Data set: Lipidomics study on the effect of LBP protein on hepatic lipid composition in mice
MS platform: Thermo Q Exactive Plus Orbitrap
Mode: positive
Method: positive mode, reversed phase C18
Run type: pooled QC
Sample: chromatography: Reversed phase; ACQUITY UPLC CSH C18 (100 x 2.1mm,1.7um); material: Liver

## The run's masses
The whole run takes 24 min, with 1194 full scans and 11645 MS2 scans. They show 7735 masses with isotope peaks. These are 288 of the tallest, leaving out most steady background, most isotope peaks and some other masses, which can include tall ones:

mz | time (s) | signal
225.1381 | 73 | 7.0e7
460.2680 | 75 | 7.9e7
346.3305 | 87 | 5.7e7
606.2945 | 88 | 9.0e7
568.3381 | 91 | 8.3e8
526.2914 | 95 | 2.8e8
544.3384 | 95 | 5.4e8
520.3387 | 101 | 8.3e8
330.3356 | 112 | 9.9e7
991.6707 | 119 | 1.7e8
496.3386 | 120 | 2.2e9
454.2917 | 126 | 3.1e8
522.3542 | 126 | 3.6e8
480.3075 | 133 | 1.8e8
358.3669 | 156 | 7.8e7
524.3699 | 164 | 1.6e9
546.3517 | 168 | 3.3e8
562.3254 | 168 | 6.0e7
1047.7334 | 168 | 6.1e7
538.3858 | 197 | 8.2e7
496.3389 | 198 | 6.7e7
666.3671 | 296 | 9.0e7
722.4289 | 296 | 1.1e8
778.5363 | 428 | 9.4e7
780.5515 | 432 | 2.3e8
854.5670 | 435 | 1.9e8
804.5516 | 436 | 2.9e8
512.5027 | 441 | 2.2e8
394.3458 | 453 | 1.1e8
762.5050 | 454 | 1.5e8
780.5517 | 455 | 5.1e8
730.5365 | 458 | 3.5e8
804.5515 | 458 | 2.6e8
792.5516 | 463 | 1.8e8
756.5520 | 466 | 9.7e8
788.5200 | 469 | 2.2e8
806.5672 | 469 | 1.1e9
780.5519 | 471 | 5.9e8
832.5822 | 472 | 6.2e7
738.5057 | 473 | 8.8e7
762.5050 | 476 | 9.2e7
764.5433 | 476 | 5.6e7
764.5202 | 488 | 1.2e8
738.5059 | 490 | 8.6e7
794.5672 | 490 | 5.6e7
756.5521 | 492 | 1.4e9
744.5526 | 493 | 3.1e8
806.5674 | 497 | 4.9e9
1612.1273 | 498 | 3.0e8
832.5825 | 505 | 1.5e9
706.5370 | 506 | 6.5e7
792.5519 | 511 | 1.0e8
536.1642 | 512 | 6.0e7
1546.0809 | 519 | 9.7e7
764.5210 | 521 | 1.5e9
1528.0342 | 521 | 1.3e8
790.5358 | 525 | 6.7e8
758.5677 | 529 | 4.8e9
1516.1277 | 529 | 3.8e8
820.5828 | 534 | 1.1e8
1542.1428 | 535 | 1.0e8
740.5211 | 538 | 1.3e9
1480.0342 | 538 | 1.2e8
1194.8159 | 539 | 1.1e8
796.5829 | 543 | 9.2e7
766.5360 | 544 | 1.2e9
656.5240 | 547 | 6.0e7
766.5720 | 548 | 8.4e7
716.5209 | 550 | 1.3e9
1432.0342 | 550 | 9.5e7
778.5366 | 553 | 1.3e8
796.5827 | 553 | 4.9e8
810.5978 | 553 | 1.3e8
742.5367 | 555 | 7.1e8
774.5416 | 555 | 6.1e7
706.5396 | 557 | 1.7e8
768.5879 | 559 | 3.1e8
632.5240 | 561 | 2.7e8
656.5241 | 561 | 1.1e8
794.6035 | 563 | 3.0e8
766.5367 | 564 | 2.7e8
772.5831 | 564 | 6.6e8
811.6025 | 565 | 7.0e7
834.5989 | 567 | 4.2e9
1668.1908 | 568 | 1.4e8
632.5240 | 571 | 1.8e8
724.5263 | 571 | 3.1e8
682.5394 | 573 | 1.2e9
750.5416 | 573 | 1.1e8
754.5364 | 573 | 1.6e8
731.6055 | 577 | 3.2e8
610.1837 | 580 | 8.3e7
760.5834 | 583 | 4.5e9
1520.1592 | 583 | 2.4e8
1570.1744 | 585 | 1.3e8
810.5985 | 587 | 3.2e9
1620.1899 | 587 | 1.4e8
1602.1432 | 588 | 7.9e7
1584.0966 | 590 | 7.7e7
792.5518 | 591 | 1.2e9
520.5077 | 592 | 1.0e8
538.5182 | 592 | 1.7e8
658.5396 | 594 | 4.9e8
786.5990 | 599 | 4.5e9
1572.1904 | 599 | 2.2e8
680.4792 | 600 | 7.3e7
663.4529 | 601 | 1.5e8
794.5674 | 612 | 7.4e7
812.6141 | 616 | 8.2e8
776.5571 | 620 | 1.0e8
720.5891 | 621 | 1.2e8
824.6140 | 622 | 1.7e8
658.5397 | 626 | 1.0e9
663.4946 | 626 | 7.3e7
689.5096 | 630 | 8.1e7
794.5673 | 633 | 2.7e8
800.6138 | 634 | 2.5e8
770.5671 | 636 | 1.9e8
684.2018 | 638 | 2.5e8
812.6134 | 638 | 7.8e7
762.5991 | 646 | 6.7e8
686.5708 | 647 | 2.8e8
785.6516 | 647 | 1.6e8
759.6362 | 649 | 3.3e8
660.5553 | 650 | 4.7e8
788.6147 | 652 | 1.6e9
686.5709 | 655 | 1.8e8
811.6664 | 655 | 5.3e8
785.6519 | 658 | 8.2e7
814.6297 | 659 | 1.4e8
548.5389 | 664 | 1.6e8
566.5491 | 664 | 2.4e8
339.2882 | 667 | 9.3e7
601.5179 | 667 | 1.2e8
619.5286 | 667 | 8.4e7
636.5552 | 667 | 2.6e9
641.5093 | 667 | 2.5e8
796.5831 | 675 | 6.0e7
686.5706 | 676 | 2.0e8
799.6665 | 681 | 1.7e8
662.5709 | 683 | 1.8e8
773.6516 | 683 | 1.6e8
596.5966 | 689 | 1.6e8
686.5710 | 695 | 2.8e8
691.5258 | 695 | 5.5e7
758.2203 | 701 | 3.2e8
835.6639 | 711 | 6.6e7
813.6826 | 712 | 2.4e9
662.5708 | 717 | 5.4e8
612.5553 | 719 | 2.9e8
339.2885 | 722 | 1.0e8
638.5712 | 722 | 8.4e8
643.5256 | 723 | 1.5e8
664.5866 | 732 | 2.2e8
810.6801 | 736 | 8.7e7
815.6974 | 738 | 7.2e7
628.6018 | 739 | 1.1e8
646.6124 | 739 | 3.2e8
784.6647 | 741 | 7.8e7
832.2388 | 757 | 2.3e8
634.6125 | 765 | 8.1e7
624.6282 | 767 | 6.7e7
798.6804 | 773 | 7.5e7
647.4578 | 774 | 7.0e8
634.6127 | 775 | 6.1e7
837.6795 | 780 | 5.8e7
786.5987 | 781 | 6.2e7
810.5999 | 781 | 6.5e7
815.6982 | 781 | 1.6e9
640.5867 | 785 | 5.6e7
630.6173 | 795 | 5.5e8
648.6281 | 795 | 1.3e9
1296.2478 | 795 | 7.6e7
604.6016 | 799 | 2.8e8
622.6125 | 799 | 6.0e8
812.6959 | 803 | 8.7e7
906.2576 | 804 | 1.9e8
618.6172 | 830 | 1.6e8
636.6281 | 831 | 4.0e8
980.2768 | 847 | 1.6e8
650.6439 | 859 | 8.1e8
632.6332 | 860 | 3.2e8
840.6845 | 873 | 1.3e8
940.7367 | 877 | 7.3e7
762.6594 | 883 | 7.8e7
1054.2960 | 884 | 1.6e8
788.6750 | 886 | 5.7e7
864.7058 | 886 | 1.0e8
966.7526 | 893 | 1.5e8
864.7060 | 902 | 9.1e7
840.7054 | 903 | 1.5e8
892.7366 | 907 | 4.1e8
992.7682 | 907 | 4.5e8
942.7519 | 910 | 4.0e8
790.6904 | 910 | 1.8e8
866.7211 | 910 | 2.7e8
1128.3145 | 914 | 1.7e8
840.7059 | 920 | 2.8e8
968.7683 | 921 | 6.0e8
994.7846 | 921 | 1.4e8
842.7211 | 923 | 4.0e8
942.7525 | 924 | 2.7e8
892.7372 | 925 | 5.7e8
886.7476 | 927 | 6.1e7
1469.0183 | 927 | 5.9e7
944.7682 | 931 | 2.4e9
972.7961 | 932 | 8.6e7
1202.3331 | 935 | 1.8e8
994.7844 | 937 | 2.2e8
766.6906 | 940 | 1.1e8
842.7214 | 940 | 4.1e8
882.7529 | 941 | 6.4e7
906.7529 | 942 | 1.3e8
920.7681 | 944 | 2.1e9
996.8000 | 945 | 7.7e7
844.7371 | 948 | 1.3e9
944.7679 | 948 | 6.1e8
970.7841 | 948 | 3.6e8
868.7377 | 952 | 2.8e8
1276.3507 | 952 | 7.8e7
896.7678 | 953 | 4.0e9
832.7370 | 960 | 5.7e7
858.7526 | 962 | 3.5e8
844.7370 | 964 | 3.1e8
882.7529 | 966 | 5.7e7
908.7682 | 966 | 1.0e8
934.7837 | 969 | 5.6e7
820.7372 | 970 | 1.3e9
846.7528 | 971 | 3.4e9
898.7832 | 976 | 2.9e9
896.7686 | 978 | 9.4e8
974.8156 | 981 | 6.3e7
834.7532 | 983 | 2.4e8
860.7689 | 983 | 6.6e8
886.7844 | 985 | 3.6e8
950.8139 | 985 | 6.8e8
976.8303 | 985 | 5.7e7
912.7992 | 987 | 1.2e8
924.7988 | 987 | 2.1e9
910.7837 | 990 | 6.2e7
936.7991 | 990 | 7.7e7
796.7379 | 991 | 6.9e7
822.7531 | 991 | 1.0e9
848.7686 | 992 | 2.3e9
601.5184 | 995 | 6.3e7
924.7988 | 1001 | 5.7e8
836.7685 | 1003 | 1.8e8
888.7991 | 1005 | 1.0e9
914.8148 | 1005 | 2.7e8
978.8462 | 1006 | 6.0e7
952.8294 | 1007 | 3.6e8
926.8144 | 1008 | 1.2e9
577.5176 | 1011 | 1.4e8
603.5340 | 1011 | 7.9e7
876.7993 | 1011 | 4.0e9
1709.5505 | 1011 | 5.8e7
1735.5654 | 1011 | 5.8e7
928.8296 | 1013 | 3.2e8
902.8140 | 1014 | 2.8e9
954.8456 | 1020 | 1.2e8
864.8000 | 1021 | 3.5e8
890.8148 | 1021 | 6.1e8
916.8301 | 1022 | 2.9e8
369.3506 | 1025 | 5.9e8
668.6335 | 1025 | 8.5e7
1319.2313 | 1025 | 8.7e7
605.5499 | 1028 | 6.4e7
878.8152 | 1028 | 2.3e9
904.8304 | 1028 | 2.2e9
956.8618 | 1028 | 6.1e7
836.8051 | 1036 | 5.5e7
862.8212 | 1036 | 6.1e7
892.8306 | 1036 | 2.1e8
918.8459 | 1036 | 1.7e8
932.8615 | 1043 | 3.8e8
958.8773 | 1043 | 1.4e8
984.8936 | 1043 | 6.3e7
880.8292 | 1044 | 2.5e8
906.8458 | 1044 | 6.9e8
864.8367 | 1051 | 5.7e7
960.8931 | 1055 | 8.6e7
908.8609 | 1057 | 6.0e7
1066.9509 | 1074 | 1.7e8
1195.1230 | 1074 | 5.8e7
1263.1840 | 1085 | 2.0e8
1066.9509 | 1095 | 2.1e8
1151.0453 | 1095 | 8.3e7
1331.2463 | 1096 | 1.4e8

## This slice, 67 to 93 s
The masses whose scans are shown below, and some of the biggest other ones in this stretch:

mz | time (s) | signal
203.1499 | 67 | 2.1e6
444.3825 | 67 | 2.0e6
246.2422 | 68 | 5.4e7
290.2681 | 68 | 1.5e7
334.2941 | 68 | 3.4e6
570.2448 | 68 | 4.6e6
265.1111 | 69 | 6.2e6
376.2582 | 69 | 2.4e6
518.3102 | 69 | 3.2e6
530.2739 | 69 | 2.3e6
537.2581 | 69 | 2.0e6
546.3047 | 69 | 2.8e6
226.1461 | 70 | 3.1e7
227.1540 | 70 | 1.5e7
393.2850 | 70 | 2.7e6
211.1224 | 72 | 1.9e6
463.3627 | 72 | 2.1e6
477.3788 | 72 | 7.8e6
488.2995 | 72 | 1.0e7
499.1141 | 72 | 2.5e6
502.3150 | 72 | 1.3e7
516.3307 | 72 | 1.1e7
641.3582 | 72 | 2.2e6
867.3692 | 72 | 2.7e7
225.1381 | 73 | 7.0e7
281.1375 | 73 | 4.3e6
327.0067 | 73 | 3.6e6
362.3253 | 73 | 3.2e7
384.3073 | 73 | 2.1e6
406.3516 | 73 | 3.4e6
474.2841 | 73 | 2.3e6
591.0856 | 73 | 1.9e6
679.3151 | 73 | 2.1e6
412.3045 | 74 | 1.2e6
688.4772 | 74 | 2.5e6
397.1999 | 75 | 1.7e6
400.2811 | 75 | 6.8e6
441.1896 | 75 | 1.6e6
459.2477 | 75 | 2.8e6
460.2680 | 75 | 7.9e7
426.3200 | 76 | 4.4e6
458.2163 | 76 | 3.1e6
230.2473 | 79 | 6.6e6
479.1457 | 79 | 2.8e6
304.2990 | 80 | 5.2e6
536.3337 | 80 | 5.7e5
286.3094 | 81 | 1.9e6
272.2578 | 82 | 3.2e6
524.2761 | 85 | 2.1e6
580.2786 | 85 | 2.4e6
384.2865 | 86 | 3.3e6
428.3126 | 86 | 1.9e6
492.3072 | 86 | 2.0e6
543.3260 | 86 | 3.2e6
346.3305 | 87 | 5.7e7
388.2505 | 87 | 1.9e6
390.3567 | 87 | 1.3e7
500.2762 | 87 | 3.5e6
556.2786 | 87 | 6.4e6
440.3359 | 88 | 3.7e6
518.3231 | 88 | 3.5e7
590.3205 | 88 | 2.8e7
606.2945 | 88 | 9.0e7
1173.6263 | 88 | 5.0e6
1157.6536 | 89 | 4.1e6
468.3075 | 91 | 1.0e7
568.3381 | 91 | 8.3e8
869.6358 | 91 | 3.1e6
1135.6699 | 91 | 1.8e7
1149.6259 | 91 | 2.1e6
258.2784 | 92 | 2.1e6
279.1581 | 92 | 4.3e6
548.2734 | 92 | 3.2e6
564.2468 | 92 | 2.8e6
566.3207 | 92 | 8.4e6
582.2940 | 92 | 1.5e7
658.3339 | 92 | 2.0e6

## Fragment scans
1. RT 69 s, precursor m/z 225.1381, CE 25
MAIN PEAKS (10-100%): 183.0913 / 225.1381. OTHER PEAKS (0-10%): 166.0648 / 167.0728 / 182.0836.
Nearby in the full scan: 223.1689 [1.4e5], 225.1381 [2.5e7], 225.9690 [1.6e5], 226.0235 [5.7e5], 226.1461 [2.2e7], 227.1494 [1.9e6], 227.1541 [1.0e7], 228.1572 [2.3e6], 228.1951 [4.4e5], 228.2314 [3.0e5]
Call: C15H17N2+; most likely C15H16N2 as [M+H]+. No structure assigned. (p = 0.99)

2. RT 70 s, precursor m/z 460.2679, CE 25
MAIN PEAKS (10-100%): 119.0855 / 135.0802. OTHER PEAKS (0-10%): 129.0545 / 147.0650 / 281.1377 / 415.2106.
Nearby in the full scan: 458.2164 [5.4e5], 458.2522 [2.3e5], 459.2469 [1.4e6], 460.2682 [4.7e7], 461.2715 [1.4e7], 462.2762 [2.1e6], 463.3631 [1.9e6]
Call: Candidate ion formulas, none certain: C26H38NO6+ 0.89. Low-mass fragments fit 119.0855 C9H11+.

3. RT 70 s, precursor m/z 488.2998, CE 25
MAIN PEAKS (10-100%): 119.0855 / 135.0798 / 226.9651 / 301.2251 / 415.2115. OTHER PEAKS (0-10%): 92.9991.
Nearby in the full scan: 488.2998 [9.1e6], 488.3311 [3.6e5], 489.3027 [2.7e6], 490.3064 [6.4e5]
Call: Fragments: 415.2115 C24H31O6+, 135.0798 C9H11O+, 119.0855 C9H11+. Composition C28H42NO6+; not identified further. (p = 0.96)

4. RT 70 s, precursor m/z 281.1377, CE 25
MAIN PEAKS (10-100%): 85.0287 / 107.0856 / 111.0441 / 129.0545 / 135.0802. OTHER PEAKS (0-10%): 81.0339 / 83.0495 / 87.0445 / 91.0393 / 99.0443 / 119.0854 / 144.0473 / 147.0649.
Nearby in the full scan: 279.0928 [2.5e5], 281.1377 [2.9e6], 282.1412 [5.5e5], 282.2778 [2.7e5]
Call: Composition C15H21O5+; not identified further. (p = 0.99).
Possible structures for C15H22O6 [M+H-H2O]+ (probability):
- 0.09 Cc1ccc(C2OC(CO)C(O)C(C(O)CO)O2)cc1C
- 0.05 Cc1ccc(C2OCC(O)C(C(O)C(O)CO)O2)c(C)c1
- 0.86 something else

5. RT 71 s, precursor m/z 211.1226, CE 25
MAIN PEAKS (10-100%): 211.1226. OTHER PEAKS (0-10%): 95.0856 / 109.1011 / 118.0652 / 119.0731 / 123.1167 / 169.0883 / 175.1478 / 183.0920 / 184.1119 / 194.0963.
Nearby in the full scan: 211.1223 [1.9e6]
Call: Fragments: 194.0963 C14H12N+, 118.0652 C8H8N+. Composition C14H15N2+; not identified further. (p = 0.99)

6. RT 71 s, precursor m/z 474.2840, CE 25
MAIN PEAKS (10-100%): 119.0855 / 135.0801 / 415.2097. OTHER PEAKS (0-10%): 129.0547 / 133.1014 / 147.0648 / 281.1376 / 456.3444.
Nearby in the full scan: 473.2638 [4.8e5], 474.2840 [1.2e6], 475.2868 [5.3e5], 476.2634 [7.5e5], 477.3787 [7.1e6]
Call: Fragment formulas: 281.1376 C15H21O5+, 135.0801 C9H11O+, 119.0855 C9H11+. Composition C27H40NO6+; not identified further. (p = 0.91)

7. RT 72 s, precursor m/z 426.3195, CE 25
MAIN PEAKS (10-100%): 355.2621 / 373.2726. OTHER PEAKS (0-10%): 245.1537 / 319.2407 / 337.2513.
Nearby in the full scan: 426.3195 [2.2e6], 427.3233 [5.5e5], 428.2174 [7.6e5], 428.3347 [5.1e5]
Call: [M+NH4]+ of C24H40O5; best candidate, uncertain: cholic acid, CC(CCC(=O)O)C1CCC2C3C(O)CC4CC(O)CCC4(C)C3CC(O)C12C.

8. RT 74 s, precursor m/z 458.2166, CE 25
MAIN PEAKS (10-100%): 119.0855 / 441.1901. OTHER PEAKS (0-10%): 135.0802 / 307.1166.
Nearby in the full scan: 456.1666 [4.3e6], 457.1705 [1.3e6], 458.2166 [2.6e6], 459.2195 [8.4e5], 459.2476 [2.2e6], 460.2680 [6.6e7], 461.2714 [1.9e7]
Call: Ion formula probably C25H32NO7+. (p = 0.74)

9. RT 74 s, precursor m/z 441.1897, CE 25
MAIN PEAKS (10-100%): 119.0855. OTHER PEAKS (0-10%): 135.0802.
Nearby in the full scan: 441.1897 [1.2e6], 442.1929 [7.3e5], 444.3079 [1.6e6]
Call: Elutes with scan 8, and the two masses fit one molecule, C25H28O7, as [M+NH4]+ there and [M+H]+ here. That would make the ion C25H29O7+.

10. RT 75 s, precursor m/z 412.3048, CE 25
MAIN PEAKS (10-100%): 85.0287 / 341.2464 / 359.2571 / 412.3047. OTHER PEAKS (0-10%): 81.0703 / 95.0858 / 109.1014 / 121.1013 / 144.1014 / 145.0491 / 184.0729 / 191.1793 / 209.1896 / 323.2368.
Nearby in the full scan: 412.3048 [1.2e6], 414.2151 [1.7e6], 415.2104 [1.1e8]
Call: Assigned ions: 359.2571 C23H35O3+, 323.2368 C23H31O+, 145.0491 C6H9O4+, 85.0287 C4H5O2+. Lipid: CAR 16:2;O (C23H41NO5, [M+H]+).

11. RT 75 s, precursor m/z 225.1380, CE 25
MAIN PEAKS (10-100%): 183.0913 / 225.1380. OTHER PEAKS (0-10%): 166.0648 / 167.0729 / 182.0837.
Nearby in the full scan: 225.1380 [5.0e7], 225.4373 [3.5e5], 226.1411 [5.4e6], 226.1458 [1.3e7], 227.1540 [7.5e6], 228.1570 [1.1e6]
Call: C15H17N2+; most likely C15H16N2 as [M+H]+. No structure assigned. (p = 0.99)

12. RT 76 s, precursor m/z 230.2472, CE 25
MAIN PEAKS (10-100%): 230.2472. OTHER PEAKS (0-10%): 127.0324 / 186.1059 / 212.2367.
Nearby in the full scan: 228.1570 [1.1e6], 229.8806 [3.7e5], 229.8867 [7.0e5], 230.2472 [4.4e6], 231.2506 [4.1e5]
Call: Composition C14H32NO+; not identified further. (p = 0.96).
Possible structures for C14H31NO [M+H]+ (probability):
- 0.12 12-(dimethylamino)dodecan-6-ol, CCCCCC(O)CCCCCCN(C)C
- 0.09 14-aminotetradecan-1-ol, NCCCCCCCCCCCCCCO
- 0.79 something else

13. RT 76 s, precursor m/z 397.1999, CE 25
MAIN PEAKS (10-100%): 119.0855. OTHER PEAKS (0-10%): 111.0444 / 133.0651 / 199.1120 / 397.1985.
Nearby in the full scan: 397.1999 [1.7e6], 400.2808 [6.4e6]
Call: Composition C24H29O5+; not identified further. (p = 0.96)

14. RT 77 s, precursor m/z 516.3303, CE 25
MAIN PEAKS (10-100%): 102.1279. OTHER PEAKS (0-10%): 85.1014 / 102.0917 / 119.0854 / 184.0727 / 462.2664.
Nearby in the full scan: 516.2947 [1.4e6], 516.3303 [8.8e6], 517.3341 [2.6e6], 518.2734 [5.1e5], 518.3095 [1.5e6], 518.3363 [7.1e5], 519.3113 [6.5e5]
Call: Candidate ion formulas, none certain: C30H46NO6+ 0.84. Low-mass fragments fit 102.1279 C6H16N+, 102.0917 C5H12NO+.

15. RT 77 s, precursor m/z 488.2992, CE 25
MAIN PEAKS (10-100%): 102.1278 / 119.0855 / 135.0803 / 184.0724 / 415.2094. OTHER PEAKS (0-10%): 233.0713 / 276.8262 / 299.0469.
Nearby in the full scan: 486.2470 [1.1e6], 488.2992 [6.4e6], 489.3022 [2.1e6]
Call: Composition C28H42NO6+; not identified further. (p = 0.96)

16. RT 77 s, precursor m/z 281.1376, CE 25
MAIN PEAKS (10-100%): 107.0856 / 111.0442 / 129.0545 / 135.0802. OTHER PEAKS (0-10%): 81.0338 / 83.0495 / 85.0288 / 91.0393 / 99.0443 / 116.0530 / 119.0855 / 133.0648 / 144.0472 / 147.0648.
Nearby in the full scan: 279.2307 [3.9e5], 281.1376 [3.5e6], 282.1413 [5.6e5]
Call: Composition C15H21O5+; not identified further. (p = 0.99).
Possible structures for C15H22O6 [M+H-H2O]+ (probability):
- 0.10 Cc1ccc(C2OC(CO)C(O)C(C(O)CO)O2)cc1C
- 0.05 Cc1ccc(C2OCC(O)C(C(O)C(O)CO)O2)cc1C
- 0.85 something else

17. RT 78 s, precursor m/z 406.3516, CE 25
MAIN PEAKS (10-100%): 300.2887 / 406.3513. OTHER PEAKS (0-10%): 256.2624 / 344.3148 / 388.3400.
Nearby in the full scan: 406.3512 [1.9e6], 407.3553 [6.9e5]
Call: Ion formula probably C22H48NO5+. A better scan would help confirm this.

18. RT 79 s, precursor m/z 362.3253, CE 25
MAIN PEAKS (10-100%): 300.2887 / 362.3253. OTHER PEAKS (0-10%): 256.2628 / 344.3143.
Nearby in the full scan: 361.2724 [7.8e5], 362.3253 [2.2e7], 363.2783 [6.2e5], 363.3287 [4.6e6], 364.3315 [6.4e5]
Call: C20H44NO4+; most likely C20H43NO4 as [M+H]+. No structure assigned.

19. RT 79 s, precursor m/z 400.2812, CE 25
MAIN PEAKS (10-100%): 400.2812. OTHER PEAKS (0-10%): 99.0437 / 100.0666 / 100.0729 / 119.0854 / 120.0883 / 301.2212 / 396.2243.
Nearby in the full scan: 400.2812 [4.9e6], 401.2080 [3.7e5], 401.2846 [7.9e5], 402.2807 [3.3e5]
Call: Appears at about the same time as scan 18, and the two masses fit one molecule, C20H43NO4, as [M+H]+ there and [M+K]+ here. So this ion is probably C20H43KNO4+.

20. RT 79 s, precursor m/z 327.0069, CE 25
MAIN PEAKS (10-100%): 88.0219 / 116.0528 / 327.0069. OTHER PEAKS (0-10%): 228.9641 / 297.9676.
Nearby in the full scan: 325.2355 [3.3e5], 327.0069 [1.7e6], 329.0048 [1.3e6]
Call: Candidate ion formulas, none certain: C7H16KN2O6S2+ 0.10.

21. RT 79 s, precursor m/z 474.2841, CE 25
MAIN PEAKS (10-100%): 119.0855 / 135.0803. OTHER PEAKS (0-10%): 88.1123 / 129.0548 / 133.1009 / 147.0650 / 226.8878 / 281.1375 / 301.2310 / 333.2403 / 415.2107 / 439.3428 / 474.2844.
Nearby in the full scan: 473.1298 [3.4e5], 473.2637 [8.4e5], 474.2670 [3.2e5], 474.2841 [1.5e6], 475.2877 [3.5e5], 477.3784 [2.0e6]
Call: Composition C27H40NO6+; not identified further. (p = 0.91)

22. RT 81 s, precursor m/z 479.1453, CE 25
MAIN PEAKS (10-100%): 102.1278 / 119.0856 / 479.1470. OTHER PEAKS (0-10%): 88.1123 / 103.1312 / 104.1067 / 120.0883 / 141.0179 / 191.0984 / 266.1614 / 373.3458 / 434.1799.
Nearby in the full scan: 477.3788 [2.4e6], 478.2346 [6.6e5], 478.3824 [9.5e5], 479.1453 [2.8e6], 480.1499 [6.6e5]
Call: Elutes with scan 8, and the two masses fit one molecule, C25H28O7, as [M+NH4]+ there and [M+K]+ here. So this ion is probably C25H28KO7+.

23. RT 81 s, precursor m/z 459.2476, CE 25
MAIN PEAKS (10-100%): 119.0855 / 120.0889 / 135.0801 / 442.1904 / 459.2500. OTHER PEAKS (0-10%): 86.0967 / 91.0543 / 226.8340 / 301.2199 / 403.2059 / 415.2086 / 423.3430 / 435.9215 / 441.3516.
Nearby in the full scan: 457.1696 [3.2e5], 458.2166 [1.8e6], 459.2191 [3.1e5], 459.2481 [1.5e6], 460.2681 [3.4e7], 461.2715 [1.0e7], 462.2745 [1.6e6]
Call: Candidate ion formulas, none certain: C25H35N2O6+ 0.37. Low-mass fragments fit 119.0855 C9H11+, 86.0967 C5H12N+.

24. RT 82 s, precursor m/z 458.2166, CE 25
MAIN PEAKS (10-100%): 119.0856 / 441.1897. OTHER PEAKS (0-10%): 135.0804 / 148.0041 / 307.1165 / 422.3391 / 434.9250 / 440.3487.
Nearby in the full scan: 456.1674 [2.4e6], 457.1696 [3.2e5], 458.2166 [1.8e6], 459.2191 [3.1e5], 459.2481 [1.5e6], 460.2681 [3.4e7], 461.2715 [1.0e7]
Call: Fragment formulas: 441.1897 C25H29O7+, 135.0804 C9H11O+, 119.0856 C9H11+. Ion formula probably C25H32NO7+. (p = 0.74)

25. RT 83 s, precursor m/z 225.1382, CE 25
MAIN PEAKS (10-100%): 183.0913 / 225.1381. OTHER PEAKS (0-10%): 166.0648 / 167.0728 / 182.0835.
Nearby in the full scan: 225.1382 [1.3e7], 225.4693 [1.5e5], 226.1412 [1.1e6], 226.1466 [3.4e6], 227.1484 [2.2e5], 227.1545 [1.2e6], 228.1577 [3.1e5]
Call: Fragments: 183.0913 C12H11N2+, 166.0648 C12H8N+. C15H17N2+; most likely C15H16N2 as [M+H]+. No structure assigned. (p = 0.99)

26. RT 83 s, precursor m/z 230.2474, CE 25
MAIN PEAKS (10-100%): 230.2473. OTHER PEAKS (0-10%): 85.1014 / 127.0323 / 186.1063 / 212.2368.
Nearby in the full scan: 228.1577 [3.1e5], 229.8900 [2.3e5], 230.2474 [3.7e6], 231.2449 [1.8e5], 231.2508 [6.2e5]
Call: Composition C14H32NO+; not identified further. (p = 0.95).
Possible structures for C14H31NO [M+H]+ (probability):
- 0.11 14-aminotetradecan-1-ol, NCCCCCCCCCCCCCCO
- 0.07 12-(dimethylamino)dodecan-6-ol, CCCCCC(O)CCCCCCN(C)C
- 0.82 something else

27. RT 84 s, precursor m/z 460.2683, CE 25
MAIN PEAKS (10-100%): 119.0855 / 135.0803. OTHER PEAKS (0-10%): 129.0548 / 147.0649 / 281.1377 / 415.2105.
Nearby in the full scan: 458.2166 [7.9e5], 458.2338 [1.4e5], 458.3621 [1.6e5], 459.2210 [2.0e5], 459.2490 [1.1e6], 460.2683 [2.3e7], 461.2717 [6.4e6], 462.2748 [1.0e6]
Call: Level 4: C26H38NO6+.

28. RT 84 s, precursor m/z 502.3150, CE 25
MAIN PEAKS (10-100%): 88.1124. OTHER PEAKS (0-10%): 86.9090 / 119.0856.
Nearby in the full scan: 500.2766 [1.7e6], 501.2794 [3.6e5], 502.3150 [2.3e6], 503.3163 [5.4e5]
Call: Candidate ion formulas, none certain: C29H44NO6+ 0.82. Low-mass fragments fit 119.0856 C9H11+, 88.1124 C5H14N+.

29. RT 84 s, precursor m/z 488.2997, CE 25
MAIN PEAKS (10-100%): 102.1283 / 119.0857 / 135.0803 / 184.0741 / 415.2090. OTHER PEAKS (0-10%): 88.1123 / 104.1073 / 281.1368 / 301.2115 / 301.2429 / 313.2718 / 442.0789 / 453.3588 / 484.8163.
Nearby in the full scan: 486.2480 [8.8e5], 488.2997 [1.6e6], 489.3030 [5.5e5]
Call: Composition C28H42NO6+; not identified further. (p = 0.96)

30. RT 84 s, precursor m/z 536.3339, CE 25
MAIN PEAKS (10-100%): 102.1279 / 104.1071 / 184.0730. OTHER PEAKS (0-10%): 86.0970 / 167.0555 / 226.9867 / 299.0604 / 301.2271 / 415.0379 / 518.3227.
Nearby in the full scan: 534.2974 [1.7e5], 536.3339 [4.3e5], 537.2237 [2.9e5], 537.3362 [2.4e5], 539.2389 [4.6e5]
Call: Assigned product ions: 184.0730 C5H15NO4P+, 104.1071 C5H14NO+, 102.1279 C6H16N+. Tentatively the lipid LPC 18:2;O (C26H50NO8P, [M+H]+). (p = 0.91)

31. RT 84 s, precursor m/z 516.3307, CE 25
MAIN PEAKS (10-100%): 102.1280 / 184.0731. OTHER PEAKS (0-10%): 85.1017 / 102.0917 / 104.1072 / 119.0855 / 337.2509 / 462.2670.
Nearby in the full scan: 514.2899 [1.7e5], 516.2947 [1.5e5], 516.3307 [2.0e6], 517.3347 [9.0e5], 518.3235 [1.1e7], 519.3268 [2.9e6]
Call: Low-mass fragments fit 119.0855 C9H11+, 104.1072 C5H14NO+, 102.1280 C6H16N+, 102.0917 C5H12NO+.

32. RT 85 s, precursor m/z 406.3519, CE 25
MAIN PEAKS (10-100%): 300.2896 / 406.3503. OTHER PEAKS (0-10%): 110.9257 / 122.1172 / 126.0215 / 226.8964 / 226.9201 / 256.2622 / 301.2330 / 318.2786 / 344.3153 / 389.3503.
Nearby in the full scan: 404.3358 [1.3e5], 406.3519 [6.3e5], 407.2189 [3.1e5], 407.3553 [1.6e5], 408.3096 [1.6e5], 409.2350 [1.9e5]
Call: Candidate ion formulas, none certain: C22H48NO5+ 0.79.

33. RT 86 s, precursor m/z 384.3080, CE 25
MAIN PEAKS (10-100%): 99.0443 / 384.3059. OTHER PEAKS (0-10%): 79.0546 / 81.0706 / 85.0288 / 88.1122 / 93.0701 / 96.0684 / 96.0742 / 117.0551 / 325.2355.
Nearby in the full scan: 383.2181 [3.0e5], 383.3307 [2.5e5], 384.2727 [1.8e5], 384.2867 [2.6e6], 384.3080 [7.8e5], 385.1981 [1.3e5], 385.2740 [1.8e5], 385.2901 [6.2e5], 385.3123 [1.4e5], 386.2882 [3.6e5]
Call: Appears at about the same time as scan 18, and the two masses fit one molecule, C20H43NO4, as [M+H]+ there and [M+Na]+ here. From this scan alone: Candidate ion formulas, none certain: C20H43NNaO4+ 0.35. Low-mass fragments fit 99.0443 C5H7O2+, 85.0288 C4H5O2+. The spectrum may be mixed.

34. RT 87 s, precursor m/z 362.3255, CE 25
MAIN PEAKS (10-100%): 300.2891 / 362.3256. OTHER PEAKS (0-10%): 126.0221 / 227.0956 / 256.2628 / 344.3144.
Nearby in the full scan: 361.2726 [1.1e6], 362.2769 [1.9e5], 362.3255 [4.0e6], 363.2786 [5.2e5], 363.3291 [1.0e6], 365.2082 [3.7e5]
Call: C20H44NO4+; most likely C20H43NO4 as [M+H]+. No structure assigned. (p = 0.87). Likely class: Organonitrogen compounds.
Possible structures for C20H43NO4 [M+H]+ (probability):
- 0.36 CCCCCCCCCCCCN(CCOCCO)CCOCCO
- 0.64 something else

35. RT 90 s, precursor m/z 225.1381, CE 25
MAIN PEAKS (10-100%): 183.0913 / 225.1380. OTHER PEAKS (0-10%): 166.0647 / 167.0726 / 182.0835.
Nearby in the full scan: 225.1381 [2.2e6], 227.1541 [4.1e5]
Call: C15H17N2+; most likely C15H16N2 as [M+H]+. No structure assigned. (p = 0.99)

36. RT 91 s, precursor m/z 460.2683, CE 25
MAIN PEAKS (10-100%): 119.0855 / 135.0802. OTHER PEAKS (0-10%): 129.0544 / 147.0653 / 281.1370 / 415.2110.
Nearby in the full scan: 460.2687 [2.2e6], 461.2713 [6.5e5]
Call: The ion is best explained as C26H38NO6+.

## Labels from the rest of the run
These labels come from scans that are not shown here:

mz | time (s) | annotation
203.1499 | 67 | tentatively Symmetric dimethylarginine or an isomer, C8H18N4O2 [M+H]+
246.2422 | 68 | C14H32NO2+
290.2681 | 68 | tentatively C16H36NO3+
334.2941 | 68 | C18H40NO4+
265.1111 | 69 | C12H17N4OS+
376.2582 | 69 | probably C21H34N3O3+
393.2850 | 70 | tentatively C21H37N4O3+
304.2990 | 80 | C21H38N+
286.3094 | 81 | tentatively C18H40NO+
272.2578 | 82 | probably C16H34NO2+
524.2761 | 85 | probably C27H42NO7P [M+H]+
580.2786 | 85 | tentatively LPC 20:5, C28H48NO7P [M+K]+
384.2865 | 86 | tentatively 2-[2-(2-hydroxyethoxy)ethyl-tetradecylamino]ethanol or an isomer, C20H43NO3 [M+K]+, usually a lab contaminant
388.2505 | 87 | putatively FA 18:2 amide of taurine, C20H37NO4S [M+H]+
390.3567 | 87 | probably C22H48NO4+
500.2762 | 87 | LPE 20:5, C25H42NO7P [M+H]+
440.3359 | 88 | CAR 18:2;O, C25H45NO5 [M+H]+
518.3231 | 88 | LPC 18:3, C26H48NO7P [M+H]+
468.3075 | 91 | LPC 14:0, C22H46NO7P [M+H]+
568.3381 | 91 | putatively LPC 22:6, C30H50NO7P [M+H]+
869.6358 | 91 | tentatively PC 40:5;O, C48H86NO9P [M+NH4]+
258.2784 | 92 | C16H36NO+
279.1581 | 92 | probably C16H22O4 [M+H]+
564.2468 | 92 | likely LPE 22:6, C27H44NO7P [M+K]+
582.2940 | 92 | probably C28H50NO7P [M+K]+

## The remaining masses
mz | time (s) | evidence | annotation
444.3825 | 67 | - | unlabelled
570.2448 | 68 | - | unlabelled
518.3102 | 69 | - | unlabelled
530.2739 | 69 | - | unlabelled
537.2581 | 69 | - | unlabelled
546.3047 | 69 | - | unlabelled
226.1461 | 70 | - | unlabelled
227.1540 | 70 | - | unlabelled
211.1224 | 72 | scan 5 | C14H15N2+
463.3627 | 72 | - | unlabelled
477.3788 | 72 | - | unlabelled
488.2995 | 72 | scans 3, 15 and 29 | C28H42NO6+
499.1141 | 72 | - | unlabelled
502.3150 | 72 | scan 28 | unlabelled
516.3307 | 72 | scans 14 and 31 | unlabelled
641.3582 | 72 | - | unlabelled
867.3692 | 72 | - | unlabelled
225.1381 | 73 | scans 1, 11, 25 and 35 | probably C15H16N2 [M+H]+
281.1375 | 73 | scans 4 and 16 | C15H21O5+
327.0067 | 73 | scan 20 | unlabelled
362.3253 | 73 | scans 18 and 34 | probably C20H43NO4 [M+H]+
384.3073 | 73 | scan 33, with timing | probably [M+Na]+ of the molecule that gives 362.3253 (C20H43NO4)
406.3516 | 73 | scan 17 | tentatively C22H48NO5+
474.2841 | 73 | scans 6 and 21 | C27H40NO6+
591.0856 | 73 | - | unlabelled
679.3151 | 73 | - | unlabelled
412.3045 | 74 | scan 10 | CAR 16:2;O, C23H41NO5 [M+H]+
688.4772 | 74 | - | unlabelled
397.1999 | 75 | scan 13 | C24H29O5+
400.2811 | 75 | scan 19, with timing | probably [M+K]+ of the molecule that gives 362.3253 (C20H43NO4)
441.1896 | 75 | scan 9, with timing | probably [M+H]+ of the molecule that gives 458.2163 (tentatively C25H28O7)
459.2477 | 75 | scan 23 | unlabelled
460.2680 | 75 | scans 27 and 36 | C26H38NO6+
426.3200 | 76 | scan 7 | tentatively cholic acid, C24H40O5 [M+NH4]+
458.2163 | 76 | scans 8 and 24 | tentatively C25H32NO7+, which with 441.1896 and 479.1457 fits [M+NH4]+ of C25H28O7
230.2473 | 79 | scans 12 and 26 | C14H32NO+
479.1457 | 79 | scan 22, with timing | probably [M+K]+ of the molecule that gives 458.2163 (tentatively C25H28O7)
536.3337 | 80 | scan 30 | tentatively LPC 18:2;O, C26H50NO8P [M+H]+
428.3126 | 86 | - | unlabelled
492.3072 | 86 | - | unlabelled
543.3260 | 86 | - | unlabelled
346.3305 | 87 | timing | probably [M+H]+ of the molecule that gives 384.2865 (C20H43NO3), usually a lab contaminant
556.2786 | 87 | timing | probably [M+K]+ of the molecule that gives 518.3231 (LPC 18:3)
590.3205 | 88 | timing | probably [M+Na]+ of the molecule that gives 568.3381 (putatively LPC 22:6)
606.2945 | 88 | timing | probably [M+K]+ of the molecule that gives 568.3381 (putatively LPC 22:6)
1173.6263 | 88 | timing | probably [2M+K]+ of the molecule that gives 568.3381 (putatively LPC 22:6)
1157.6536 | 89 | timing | probably [2M+Na]+ of the molecule that gives 568.3381 (putatively LPC 22:6)
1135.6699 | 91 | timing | probably [2M+H]+ of the molecule that gives 568.3381 (putatively LPC 22:6)
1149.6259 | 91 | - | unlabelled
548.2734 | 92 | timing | probably [M+Na]+ of the molecule that gives 564.2468 (likely LPE 22:6)
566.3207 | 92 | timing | probably [M+Na]+ of the molecule that gives 582.2940 (C28H50NO7P)
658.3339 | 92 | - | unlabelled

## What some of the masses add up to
- At 73 s, 3 masses probably come from one molecule, C20H43NO4: 362.3253 [M+H]+, 384.3073 [M+Na]+ and 400.2811 [M+K]+.
- At 76 s, 3 masses probably come from one molecule, C25H28O7: 458.2163 [M+NH4]+, 441.1896 [M+H]+ and 479.1457 [M+K]+.
- At 86 s, 2 masses probably come from one molecule, tentatively 2-[2-(2-hydroxyethoxy)ethyl-tetradecylamino]ethanol or an isomer (C20H43NO3), usually a lab contaminant: 384.2865 [M+K]+ and 346.3305 [M+H]+.
- At 88 s, 2 masses probably come from one molecule, LPC 18:3 (C26H48NO7P): 518.3231 [M+H]+ and 556.2786 [M+K]+.
- At 91 s, 6 masses probably come from one molecule, putatively LPC 22:6 (C30H50NO7P): 568.3381 [M+H]+, 590.3205 [M+Na]+, 606.2945 [M+K]+, 1135.6699 [2M+H]+, 1157.6536 [2M+Na]+ and 1173.6263 [2M+K]+.
- At 92 s, 2 masses probably come from one molecule, likely LPE 22:6 (C27H44NO7P): 564.2468 [M+K]+ and 548.2734 [M+Na]+.
- At 92 s, 2 masses probably come from one molecule, C28H50NO7P: 582.2940 [M+K]+ and 566.3207 [M+Na]+.